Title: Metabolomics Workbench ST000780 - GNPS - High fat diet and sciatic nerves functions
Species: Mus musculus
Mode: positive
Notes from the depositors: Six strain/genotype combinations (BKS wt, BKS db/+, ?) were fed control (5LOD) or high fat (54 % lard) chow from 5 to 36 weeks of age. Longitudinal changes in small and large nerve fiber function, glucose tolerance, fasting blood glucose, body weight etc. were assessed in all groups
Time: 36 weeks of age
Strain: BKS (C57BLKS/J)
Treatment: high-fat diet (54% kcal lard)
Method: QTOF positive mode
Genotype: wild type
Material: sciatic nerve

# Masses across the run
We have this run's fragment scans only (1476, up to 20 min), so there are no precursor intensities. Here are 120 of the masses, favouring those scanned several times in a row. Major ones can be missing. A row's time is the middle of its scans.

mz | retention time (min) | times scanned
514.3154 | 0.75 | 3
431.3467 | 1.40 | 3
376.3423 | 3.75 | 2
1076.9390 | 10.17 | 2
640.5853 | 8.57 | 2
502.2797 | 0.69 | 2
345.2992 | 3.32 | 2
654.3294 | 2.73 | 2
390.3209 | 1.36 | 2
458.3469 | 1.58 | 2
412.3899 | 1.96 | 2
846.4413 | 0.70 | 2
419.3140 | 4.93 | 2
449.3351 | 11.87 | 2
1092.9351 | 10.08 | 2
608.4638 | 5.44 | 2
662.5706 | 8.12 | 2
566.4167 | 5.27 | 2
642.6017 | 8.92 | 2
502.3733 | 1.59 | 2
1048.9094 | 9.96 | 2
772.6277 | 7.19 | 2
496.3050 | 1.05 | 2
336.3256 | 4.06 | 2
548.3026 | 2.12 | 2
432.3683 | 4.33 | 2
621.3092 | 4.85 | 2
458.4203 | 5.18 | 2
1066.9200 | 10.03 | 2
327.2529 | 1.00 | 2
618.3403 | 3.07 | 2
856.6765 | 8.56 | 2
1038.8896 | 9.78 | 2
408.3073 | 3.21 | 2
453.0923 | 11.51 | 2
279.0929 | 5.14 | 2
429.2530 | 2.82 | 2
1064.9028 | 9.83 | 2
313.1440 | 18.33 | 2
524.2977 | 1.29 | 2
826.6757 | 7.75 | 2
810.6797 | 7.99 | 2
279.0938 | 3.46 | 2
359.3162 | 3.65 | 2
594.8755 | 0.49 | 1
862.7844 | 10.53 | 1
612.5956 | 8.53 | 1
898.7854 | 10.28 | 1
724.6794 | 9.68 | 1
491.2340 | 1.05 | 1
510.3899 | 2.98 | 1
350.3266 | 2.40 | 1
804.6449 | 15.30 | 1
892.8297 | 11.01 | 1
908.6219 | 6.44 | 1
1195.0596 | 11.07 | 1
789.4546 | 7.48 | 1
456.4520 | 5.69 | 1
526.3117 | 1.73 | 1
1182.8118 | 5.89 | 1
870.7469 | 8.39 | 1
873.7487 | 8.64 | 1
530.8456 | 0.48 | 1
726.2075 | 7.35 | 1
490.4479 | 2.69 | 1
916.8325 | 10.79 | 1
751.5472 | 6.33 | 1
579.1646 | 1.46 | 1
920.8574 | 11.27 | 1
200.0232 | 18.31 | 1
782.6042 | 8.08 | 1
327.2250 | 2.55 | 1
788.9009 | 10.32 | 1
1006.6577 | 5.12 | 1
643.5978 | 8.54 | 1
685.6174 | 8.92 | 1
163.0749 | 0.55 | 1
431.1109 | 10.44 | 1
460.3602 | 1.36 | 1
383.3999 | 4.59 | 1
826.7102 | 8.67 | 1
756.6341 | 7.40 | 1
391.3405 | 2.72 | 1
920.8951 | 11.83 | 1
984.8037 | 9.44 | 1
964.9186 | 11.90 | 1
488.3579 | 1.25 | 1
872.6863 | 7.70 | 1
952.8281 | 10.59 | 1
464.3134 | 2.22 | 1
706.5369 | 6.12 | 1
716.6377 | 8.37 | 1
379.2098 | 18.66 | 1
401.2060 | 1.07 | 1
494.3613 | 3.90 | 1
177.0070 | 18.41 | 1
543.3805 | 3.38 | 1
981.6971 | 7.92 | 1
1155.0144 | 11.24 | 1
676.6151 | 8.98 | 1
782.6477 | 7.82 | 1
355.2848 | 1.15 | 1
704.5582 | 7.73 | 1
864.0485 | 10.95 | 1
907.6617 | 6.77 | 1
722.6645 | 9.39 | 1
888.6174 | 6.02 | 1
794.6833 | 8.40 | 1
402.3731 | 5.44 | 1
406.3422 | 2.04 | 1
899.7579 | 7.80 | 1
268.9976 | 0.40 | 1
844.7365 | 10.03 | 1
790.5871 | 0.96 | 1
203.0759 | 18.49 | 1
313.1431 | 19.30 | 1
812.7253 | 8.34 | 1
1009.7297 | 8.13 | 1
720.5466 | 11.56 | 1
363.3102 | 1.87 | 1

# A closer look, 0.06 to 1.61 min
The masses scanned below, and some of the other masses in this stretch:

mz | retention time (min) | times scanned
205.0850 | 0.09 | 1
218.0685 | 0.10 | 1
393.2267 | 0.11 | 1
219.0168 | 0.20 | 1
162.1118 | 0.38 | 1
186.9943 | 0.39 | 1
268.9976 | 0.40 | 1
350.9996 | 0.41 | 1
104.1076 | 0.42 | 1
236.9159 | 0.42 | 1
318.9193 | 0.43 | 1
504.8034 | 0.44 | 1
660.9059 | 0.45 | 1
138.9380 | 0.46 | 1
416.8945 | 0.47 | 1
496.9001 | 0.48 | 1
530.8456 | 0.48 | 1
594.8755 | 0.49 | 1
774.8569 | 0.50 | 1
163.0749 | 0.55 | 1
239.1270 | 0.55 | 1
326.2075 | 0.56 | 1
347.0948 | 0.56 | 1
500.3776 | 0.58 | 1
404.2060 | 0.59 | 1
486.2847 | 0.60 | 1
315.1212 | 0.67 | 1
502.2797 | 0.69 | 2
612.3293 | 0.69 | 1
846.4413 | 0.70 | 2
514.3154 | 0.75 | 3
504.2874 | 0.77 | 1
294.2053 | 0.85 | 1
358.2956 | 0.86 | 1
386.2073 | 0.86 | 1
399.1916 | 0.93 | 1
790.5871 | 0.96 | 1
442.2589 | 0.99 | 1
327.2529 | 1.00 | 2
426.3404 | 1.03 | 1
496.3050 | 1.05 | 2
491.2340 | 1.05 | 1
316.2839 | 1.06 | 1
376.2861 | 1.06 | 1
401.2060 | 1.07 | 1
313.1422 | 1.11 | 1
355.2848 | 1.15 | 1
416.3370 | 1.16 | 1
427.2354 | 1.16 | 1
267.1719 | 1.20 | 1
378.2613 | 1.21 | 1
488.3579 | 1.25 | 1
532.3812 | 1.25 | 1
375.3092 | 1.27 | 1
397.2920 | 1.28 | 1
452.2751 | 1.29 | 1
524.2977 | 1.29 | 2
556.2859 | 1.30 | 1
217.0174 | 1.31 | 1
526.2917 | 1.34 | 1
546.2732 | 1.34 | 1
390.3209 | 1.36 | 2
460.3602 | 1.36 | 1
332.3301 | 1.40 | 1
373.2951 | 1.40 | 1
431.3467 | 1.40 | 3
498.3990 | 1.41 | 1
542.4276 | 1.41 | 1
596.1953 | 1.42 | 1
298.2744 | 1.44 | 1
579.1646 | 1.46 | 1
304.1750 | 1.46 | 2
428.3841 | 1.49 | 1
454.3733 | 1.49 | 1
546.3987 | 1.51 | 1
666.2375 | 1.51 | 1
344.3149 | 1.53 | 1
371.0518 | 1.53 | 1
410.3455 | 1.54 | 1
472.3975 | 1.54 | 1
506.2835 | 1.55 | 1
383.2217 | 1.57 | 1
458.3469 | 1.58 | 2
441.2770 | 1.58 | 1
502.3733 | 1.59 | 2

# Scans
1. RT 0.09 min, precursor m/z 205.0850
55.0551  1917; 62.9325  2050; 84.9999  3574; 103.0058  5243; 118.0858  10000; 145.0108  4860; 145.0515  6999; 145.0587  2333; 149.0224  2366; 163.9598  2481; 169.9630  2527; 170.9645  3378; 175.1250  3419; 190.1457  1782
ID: Ion formula probably C12H13O3+. The call may need more than this one scan. Some main peaks are unassigned, so the spectrum may be mixed.

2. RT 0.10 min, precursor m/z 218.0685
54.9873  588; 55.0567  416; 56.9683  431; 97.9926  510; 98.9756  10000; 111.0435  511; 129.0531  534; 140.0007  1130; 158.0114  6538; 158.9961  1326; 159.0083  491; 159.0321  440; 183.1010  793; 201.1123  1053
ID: Reads as calcium adduct ion (CaC7H16NO4+).

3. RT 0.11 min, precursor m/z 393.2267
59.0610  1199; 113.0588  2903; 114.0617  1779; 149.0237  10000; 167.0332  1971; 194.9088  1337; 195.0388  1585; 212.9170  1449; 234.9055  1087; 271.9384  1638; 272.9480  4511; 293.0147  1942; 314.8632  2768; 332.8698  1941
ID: Ion formula probably C22H33O6+.

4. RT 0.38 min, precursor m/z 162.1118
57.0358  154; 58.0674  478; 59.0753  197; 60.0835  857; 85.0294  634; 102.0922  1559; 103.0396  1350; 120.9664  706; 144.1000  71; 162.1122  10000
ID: The ion is C7H16NO3+.
Annotated peaks:
- 85.0294 C4H5O2+
- 102.0922 C5H12NO+
- 103.0396 C4H7O3+
- 162.1122 precursor

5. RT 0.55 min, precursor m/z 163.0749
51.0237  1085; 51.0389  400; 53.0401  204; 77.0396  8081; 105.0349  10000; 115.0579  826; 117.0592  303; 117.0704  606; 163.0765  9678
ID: The ion is C10H11O2+.
Annotated peaks:
- 51.0237 C4H3+
- 77.0396 C6H5+
- 105.0349 C7H5O+
- 117.0704 C9H9+
- 163.0765 precursor

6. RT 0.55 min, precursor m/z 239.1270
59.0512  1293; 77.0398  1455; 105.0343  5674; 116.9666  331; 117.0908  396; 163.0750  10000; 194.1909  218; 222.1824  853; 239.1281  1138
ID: Likely formula C13H18O4 ([M+H]+, ion C13H19O4+). Class: Benzene and substituted derivatives.
Annotated peaks:
- 77.0398 C6H5+
- 105.0343 C7H5O+
- 163.0750 C10H11O2+
- 239.1281 precursor

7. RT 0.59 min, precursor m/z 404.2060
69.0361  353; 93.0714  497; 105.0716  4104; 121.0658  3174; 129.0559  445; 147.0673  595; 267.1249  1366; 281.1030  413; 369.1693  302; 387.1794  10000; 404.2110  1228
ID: Likely formula C22H26O6 ([M+NH4]+, ion C22H30NO6+).
Annotated peaks:
- 121.0658 C8H9O+
- 129.0559 C6H9O3+
- 267.1249 C14H19O5+
- 281.1030 C14H17O6+
- 387.1794 C22H27O6+
- 404.2110 precursor
Structure candidates for C22H26O6 [M+NH4]+, most likely first:
- Cc1ccc(C2OC3COC(c4ccc(C)cc4)OC3C(C(O)CO)O2)cc1, p=0.47
- Cc1cccc(C2OC3COC(c4cccc(C)c4)OC3C(C(O)CO)O2)c1, p=0.06
- Cc1ccccc1C1OC2COC(c3ccccc3C)OC2C(C(O)CO)O1, p=0.05
- Cc1ccc(C2OCC(C3OC(c4ccc(C)cc4)OC3C(O)CO)O2)cc1, p=0.04
- not listed, p=0.38

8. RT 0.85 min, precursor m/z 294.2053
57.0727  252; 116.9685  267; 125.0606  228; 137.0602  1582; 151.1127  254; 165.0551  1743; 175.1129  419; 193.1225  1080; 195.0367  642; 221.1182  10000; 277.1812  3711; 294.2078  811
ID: The ion is C17H28NO3+.
Annotated peaks:
- 137.0602 C8H9O2+
- 165.0551 C9H9O3+
- 175.1129 C12H15O+
- 193.1225 C12H17O2+
- 221.1182 C13H17O3+
- 277.1812 C17H25O3+
- 294.2078 precursor

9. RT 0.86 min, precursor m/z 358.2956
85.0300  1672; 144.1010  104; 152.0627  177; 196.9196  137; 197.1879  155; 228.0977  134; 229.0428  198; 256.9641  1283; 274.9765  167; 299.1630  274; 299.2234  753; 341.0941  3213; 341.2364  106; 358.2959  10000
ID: Level 3: CAR 13:0 | C20H39NO4 | [M+H]+. The spectrum gives chain length, not branching or attachment site.
Annotated peaks:
- 299.2234 C17H31O4+
- 358.2959 precursor

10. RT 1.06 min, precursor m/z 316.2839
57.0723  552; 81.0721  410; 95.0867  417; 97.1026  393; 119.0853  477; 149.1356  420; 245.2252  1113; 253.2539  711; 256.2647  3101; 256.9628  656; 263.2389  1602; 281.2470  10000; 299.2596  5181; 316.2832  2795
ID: The ion is C18H38NO3+. Class: Fatty Acyls.
Annotated peaks:
- 95.0867 C7H11+
- 119.0853 C9H11+
- 245.2252 C18H29+
- 253.2539 C17H33O+
- 256.2647 C16H34NO+
- 263.2389 C18H31O+
- 281.2470 C18H33O2+
- 299.2596 C18H35O3+
- 316.2832 precursor

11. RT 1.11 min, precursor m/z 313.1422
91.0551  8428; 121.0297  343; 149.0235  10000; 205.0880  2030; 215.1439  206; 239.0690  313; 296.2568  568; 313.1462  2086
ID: The ion is C19H21O4+.
Annotated peaks:
- 91.0551 C7H7+
- 149.0235 C8H5O3+
- 205.0880 C12H13O3+
- 313.1462 precursor

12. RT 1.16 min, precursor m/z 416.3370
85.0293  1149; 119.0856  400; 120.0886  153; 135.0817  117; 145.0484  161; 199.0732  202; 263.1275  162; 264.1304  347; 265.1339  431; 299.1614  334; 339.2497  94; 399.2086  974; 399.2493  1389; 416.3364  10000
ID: Level 3: CAR 16:0;O | C23H45NO5 | [M+H]+.
Annotated peaks:
- 85.0293 C4H5O2+
- 119.0856 C9H11+
- 135.0817 C9H11O+
- 416.3364 precursor

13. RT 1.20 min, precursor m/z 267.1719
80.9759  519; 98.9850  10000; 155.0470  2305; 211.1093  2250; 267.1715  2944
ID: Tributyl phosphate, CCCCOP(=O)(OCCCC)OCCCC; C12H27O4P, [M+H]+. No standard was run.
Annotated peaks:
- 98.9850 H4O4P+
- 155.0470 C4H12O4P+
- 211.1093 C8H20O4P+ (piece *OP(=O)(OCCCC)OCCCC)
- 267.1715 precursor
Structure candidates for C12H27O4P [M+H]+, most likely first:
- Tributyl phosphate, CCCCOP(=O)(OCCCC)OCCCC, p=0.92
- not listed, p=0.08

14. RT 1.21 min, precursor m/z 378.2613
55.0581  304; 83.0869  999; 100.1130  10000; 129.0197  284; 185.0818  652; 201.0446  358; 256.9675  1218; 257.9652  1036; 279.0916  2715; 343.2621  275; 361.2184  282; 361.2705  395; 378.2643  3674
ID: Likely formula C22H35NO4 ([M+H]+, ion C22H36NO4+).
Annotated peaks:
- 83.0869 C6H11+
- 100.1130 C6H14N+
- 185.0818 C9H13O4+
- 378.2643 precursor

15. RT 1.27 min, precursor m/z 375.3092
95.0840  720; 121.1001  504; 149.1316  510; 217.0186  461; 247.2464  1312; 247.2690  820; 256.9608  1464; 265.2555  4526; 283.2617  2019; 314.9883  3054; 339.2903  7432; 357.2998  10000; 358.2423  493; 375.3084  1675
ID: The ion is C21H43O5+. This ion alone may not settle the call.
Annotated peaks:
- 149.1316 C11H17+
- 283.2617 C18H35O2+
- 339.2903 C21H39O3+
- 357.2998 C21H41O4+
- 375.3084 precursor

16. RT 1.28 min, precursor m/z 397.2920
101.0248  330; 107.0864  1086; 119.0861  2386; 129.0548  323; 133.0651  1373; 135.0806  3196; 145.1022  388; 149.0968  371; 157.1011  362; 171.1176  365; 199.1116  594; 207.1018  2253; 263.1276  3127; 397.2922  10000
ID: A weak lead: MG 18:0;O, C21H42O5, [M+Na]+. This ion alone may not settle the call.
Annotated peaks:
- 101.0248 C4H5O3+
- 107.0864 C8H11+
- 119.0861 C9H11+
- 129.0548 C6H9O3+
- 133.0651 C9H9O+
- 135.0806 C9H11O+
- 145.1022 C11H13+
- 149.0968 C10H13O+
- 157.1011 C12H13+
- 171.1176 C13H15+
- 397.2922 precursor

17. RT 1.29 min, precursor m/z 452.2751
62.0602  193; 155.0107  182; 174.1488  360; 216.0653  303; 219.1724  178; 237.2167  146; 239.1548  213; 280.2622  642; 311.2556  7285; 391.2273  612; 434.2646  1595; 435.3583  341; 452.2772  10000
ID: Level 3: LPE 16:1 | C21H42NO7P | [M+H]+.
Annotated peaks:
- 174.1488 C9H20NO2+
- 280.2622 C18H34NO+
- 391.2273 C19H36O6P+
- 434.2646 C21H41NO6P+
- 452.2772 precursor

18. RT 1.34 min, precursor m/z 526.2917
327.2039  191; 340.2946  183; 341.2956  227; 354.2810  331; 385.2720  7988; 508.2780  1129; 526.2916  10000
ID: [M+H]+ of LPE 22:6, C27H44NO7P (rule-based lipid annotation). The chain is known only by its carbons and double bonds.
Annotated peaks:
- 354.2810 C24H36NO+
- 526.2916 precursor

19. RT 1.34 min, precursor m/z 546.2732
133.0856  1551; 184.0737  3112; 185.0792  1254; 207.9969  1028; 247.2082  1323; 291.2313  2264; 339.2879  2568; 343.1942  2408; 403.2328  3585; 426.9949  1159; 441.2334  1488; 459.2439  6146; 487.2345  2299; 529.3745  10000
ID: Mass differences fit C8H13NO5 to 343.1942.

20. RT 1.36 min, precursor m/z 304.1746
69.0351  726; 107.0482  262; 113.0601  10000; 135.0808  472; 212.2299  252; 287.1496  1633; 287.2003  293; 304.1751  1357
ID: The ion is C14H26NO6+.
Annotated peaks:
- 113.0601 C6H9O2+
- 135.0808 C9H11O+
- 287.1496 C14H23O6+
- 304.1751 precursor

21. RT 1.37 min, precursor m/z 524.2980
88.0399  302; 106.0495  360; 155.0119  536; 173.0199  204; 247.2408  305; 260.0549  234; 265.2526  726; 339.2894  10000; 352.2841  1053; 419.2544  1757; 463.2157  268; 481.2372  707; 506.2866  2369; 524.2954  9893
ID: Tentative: LPS 18:1 (C24H46NO9P, [M+H]+). (lysophosphatidylserine).
Annotated peaks:
- 88.0399 C3H6NO2+
- 106.0495 C3H8NO3+
- 265.2526 C18H33O+
- 339.2894 C21H39O3+
- 352.2841 C21H38NO3+
- 419.2544 C21H40O6P+
- 506.2866 C24H45NO8P+
- 524.2954 precursor

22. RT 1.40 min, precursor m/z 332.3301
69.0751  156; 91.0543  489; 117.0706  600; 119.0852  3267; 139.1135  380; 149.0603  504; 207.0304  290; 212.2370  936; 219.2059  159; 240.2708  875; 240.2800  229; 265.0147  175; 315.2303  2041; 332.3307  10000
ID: The ion is C23H42N+.
Annotated peaks:
- 91.0543 C7H7+
- 117.0706 C9H9+
- 119.0852 C9H11+
- 212.2370 C14H30N+
- 240.2708 C16H34N+
- 332.3307 precursor

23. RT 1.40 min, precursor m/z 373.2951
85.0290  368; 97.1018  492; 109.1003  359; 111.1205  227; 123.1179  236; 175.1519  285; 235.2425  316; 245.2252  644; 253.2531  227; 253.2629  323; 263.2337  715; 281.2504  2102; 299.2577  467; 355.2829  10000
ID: The ion is C21H41O5+. Class: Glycerolipids.
Annotated peaks:
- 97.1018 C7H13+
- 245.2252 C18H29+
- 281.2504 C18H33O2+
- 299.2577 C18H35O3+
- 355.2829 C21H39O4+

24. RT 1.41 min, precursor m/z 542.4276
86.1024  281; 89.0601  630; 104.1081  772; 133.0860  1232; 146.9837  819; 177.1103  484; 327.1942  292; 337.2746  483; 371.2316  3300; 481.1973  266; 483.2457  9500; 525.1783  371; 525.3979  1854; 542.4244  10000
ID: Ion formula probably C27H60NO9+. A better scan would help confirm this.

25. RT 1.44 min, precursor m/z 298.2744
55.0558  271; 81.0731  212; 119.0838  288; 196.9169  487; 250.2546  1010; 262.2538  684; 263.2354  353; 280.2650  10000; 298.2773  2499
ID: A weak lead: SPB 18:2;O2, C18H35NO2, [M+H]+.
Annotated peaks:
- 250.2546 C17H32N+
- 262.2538 C18H32N+
- 280.2650 C18H34NO+
- 298.2773 precursor

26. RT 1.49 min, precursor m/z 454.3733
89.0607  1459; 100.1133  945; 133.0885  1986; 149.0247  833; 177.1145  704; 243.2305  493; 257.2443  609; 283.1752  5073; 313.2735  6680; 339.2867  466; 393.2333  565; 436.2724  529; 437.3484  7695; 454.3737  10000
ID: The ion is C23H52NO7+.
Annotated peaks:
- 89.0607 C4H9O2+
- 283.1752 C12H27O7+
- 437.3484 C23H49O7+
- 454.3737 precursor

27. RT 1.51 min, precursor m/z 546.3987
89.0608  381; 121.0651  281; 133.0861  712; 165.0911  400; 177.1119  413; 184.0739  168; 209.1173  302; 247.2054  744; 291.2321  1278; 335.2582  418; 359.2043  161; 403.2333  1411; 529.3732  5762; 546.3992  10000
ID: Likely formula C29H52O8 ([M+NH4]+, ion C29H56NO8+). Class: Benzene and substituted derivatives.
Annotated peaks:
- 121.0651 C8H9O+
- 165.0911 C10H13O2+
- 209.1173 C12H17O3+
- 247.2054 C17H27O+
- 291.2321 C19H31O2+
- 403.2333 C20H35O8+
- 529.3732 C29H53O8+
- 546.3992 precursor
Structure candidates for C29H52O8 [M+NH4]+, most likely first:
- CCCCCCC(C)(C)c1ccc(OCCOCCOCCOCCOCCOCCOCCO)cc1, p=0.31
- CCCCCCCCCc1ccc(OCCOCCOCCOCCOCCOCCOCCO)cc1, p=0.15
- CCC(C)CCC(CC)c1ccc(OCCOCCOCCOCCOCCOCCOCCO)cc1, p=0.05
- CC(C)CCCCCCc1ccc(OCCOCCOCCOCCOCCOCCOCCO)cc1, p=0.04
- not listed, p=0.45

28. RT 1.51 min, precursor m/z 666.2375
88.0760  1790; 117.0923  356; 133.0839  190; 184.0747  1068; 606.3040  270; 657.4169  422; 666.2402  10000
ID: By mass alone: 117.0923 C6H13O2+, 88.0760 C4H10NO+.

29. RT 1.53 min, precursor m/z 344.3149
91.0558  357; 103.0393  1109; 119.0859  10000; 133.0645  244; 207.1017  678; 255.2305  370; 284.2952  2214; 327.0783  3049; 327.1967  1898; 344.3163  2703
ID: Ion formula probably C20H42NO3+.
Annotated peaks:
- 103.0393 C4H7O3+
- 119.0859 C9H11+
- 284.2952 C18H38NO+
- 344.3163 precursor

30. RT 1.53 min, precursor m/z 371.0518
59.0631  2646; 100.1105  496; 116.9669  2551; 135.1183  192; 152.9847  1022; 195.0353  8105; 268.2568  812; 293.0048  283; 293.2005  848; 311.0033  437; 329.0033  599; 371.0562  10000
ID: Reads as metal adduct ion. A better scan would help confirm this.

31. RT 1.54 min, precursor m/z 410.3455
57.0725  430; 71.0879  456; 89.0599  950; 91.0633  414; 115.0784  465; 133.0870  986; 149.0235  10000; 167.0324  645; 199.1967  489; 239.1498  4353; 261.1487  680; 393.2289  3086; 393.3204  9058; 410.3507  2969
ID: Likely formula C21H44O6 ([M+NH4]+, ion C21H48NO6+). Class: Organooxygen compounds.
Annotated peaks:
- 239.1498 C10H23O6+
- 393.3204 C21H45O6+
- 410.3507 precursor
Structure candidates for C21H44O6 [M+NH4]+, most likely first:
- 2-[2-[2-[2-(2-undecoxyethoxy)ethoxy]ethoxy]ethoxy]ethanol, CCCCCCCCCCCOCCOCCOCCOCCOCCO, p=0.38
- CCCCCCC(C)CCCOCCOCCOCCOCCOCCO, p=0.10
- CCCCCCCC(C)CCOCCOCCOCCOCCOCCO, p=0.10
- CC(C)CCCCCCCCOCCOCCOCCOCCOCCO, p=0.04
- CCCCC(CC)CCCCOCCOCCOCCOCCOCCO, p=0.03
- not listed, p=0.35

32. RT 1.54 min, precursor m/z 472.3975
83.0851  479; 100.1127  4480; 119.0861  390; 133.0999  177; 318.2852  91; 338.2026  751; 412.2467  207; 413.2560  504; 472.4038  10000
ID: Ion formula probably C27H54NO5+.
Annotated peaks:
- 83.0851 C6H11+
- 100.1127 C6H14N+
- 119.0861 C9H11+
- 472.4038 precursor

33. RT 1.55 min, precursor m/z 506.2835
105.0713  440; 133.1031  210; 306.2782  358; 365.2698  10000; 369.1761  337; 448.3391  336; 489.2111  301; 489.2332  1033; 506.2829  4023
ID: Ion formula probably C24H45NO8P+. Class: Glycerophospholipids.
Annotated peaks:
- 105.0713 C8H9+
- 365.2698 C22H37O4+

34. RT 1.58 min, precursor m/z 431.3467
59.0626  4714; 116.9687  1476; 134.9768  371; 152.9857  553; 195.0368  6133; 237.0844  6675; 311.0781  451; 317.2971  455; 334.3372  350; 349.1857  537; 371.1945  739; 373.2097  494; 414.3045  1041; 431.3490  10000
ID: Ion formula probably C23H47N2O5+. This ion alone may not settle the call. Some main peaks are unassigned, so the spectrum may be mixed.

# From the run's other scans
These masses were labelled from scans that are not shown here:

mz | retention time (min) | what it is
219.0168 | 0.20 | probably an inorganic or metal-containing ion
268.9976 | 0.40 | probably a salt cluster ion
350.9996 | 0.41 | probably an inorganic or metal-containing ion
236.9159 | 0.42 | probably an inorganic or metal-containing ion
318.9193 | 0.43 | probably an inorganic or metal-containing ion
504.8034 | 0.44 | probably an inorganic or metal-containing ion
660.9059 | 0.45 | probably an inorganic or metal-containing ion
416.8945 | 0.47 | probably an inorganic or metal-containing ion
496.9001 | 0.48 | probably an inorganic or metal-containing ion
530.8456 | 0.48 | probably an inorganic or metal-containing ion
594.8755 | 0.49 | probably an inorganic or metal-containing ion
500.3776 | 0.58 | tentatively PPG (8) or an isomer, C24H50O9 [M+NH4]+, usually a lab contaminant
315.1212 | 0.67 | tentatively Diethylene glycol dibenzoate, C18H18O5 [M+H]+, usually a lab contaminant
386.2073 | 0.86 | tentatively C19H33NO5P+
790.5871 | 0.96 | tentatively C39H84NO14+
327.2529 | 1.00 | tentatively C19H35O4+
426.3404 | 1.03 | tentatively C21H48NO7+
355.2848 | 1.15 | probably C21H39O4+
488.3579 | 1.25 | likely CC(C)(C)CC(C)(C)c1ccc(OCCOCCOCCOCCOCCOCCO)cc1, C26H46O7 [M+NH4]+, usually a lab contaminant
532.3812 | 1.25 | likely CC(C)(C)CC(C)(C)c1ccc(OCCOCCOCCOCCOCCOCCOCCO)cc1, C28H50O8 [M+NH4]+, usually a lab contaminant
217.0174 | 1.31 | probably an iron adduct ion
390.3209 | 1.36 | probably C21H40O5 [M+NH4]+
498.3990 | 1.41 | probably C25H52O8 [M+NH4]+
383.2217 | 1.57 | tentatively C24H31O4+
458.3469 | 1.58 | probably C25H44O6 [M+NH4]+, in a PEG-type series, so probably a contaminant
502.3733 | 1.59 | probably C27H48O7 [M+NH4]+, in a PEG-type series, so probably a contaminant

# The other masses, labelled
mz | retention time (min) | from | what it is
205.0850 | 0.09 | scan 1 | tentatively C12H13O3+ (the spectrum may be mixed)
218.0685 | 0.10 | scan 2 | probably a calcium adduct ion
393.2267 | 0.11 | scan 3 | tentatively C22H33O6+
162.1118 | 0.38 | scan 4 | C7H16NO3+
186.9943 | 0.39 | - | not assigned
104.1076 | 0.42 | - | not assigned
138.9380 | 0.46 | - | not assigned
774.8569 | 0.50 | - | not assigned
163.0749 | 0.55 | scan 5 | C10H11O2+
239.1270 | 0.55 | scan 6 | probably C13H18O4 [M+H]+
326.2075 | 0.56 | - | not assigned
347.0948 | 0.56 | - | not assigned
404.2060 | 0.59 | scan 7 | probably C22H26O6 [M+NH4]+
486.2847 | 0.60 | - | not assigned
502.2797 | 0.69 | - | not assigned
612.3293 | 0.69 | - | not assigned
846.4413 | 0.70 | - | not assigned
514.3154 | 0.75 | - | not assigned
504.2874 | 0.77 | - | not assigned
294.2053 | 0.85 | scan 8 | C17H28NO3+
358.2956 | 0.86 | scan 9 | CAR 13:0, C20H39NO4 [M+H]+
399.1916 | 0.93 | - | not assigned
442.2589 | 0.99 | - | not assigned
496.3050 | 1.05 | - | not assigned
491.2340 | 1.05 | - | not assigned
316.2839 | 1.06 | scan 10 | C18H38NO3+
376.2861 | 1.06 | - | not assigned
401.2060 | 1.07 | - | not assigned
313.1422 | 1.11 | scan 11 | C19H21O4+
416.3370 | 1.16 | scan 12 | CAR 16:0;O, C23H45NO5 [M+H]+
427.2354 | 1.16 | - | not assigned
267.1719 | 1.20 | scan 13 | Tributyl phosphate, C12H27O4P [M+H]+, usually a lab contaminant
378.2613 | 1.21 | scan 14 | probably C22H35NO4 [M+H]+
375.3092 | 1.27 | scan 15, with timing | probably [M+H]+ of the molecule that gives 397.2920 (tentatively MG 18:0;O)
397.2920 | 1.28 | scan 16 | tentatively MG 18:0;O, C21H42O5 [M+Na]+
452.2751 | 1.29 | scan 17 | LPE 16:1, C21H42NO7P [M+H]+
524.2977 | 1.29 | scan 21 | tentatively LPS 18:1 or an isomer, C24H46NO9P [M+H]+
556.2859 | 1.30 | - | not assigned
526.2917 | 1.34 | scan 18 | LPE 22:6, C27H44NO7P [M+H]+
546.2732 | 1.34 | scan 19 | not assigned
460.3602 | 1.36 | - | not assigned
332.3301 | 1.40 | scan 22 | C23H42N+
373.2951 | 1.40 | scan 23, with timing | probably [M+H]+ of the molecule that gives 390.3209 (C21H40O5)
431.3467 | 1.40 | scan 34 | tentatively C23H47N2O5+ (the spectrum may be mixed)
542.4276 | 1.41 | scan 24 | tentatively C27H60NO9+
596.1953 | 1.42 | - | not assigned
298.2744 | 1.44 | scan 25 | tentatively SPB 18:2;O2, C18H35NO2 [M+H]+
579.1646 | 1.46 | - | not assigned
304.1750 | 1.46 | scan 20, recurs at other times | C14H26NO6+ (perhaps background, or a peak's tail)
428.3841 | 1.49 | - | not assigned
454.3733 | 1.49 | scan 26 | C23H52NO7+
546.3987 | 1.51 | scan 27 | probably C29H52O8 [M+NH4]+, in a PEG-type series, so probably a contaminant
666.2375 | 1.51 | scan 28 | not assigned
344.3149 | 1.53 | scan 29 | tentatively C20H42NO3+
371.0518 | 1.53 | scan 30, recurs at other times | probably a metal adduct ion (perhaps background, or a peak's tail)
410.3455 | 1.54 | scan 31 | probably C21H44O6 [M+NH4]+
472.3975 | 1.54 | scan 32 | tentatively C27H54NO5+
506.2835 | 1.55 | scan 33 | tentatively C24H45NO8P+
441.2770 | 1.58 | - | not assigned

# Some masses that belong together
- At 1.28 min, 2 masses probably come from one molecule, tentatively MG 18:0;O (C21H42O5): 397.2920 [M+Na]+ and 375.3092 [M+H]+.
- At 1.36 min, 2 masses probably come from one molecule, C21H40O5: 390.3209 [M+NH4]+ and 373.2951 [M+H]+.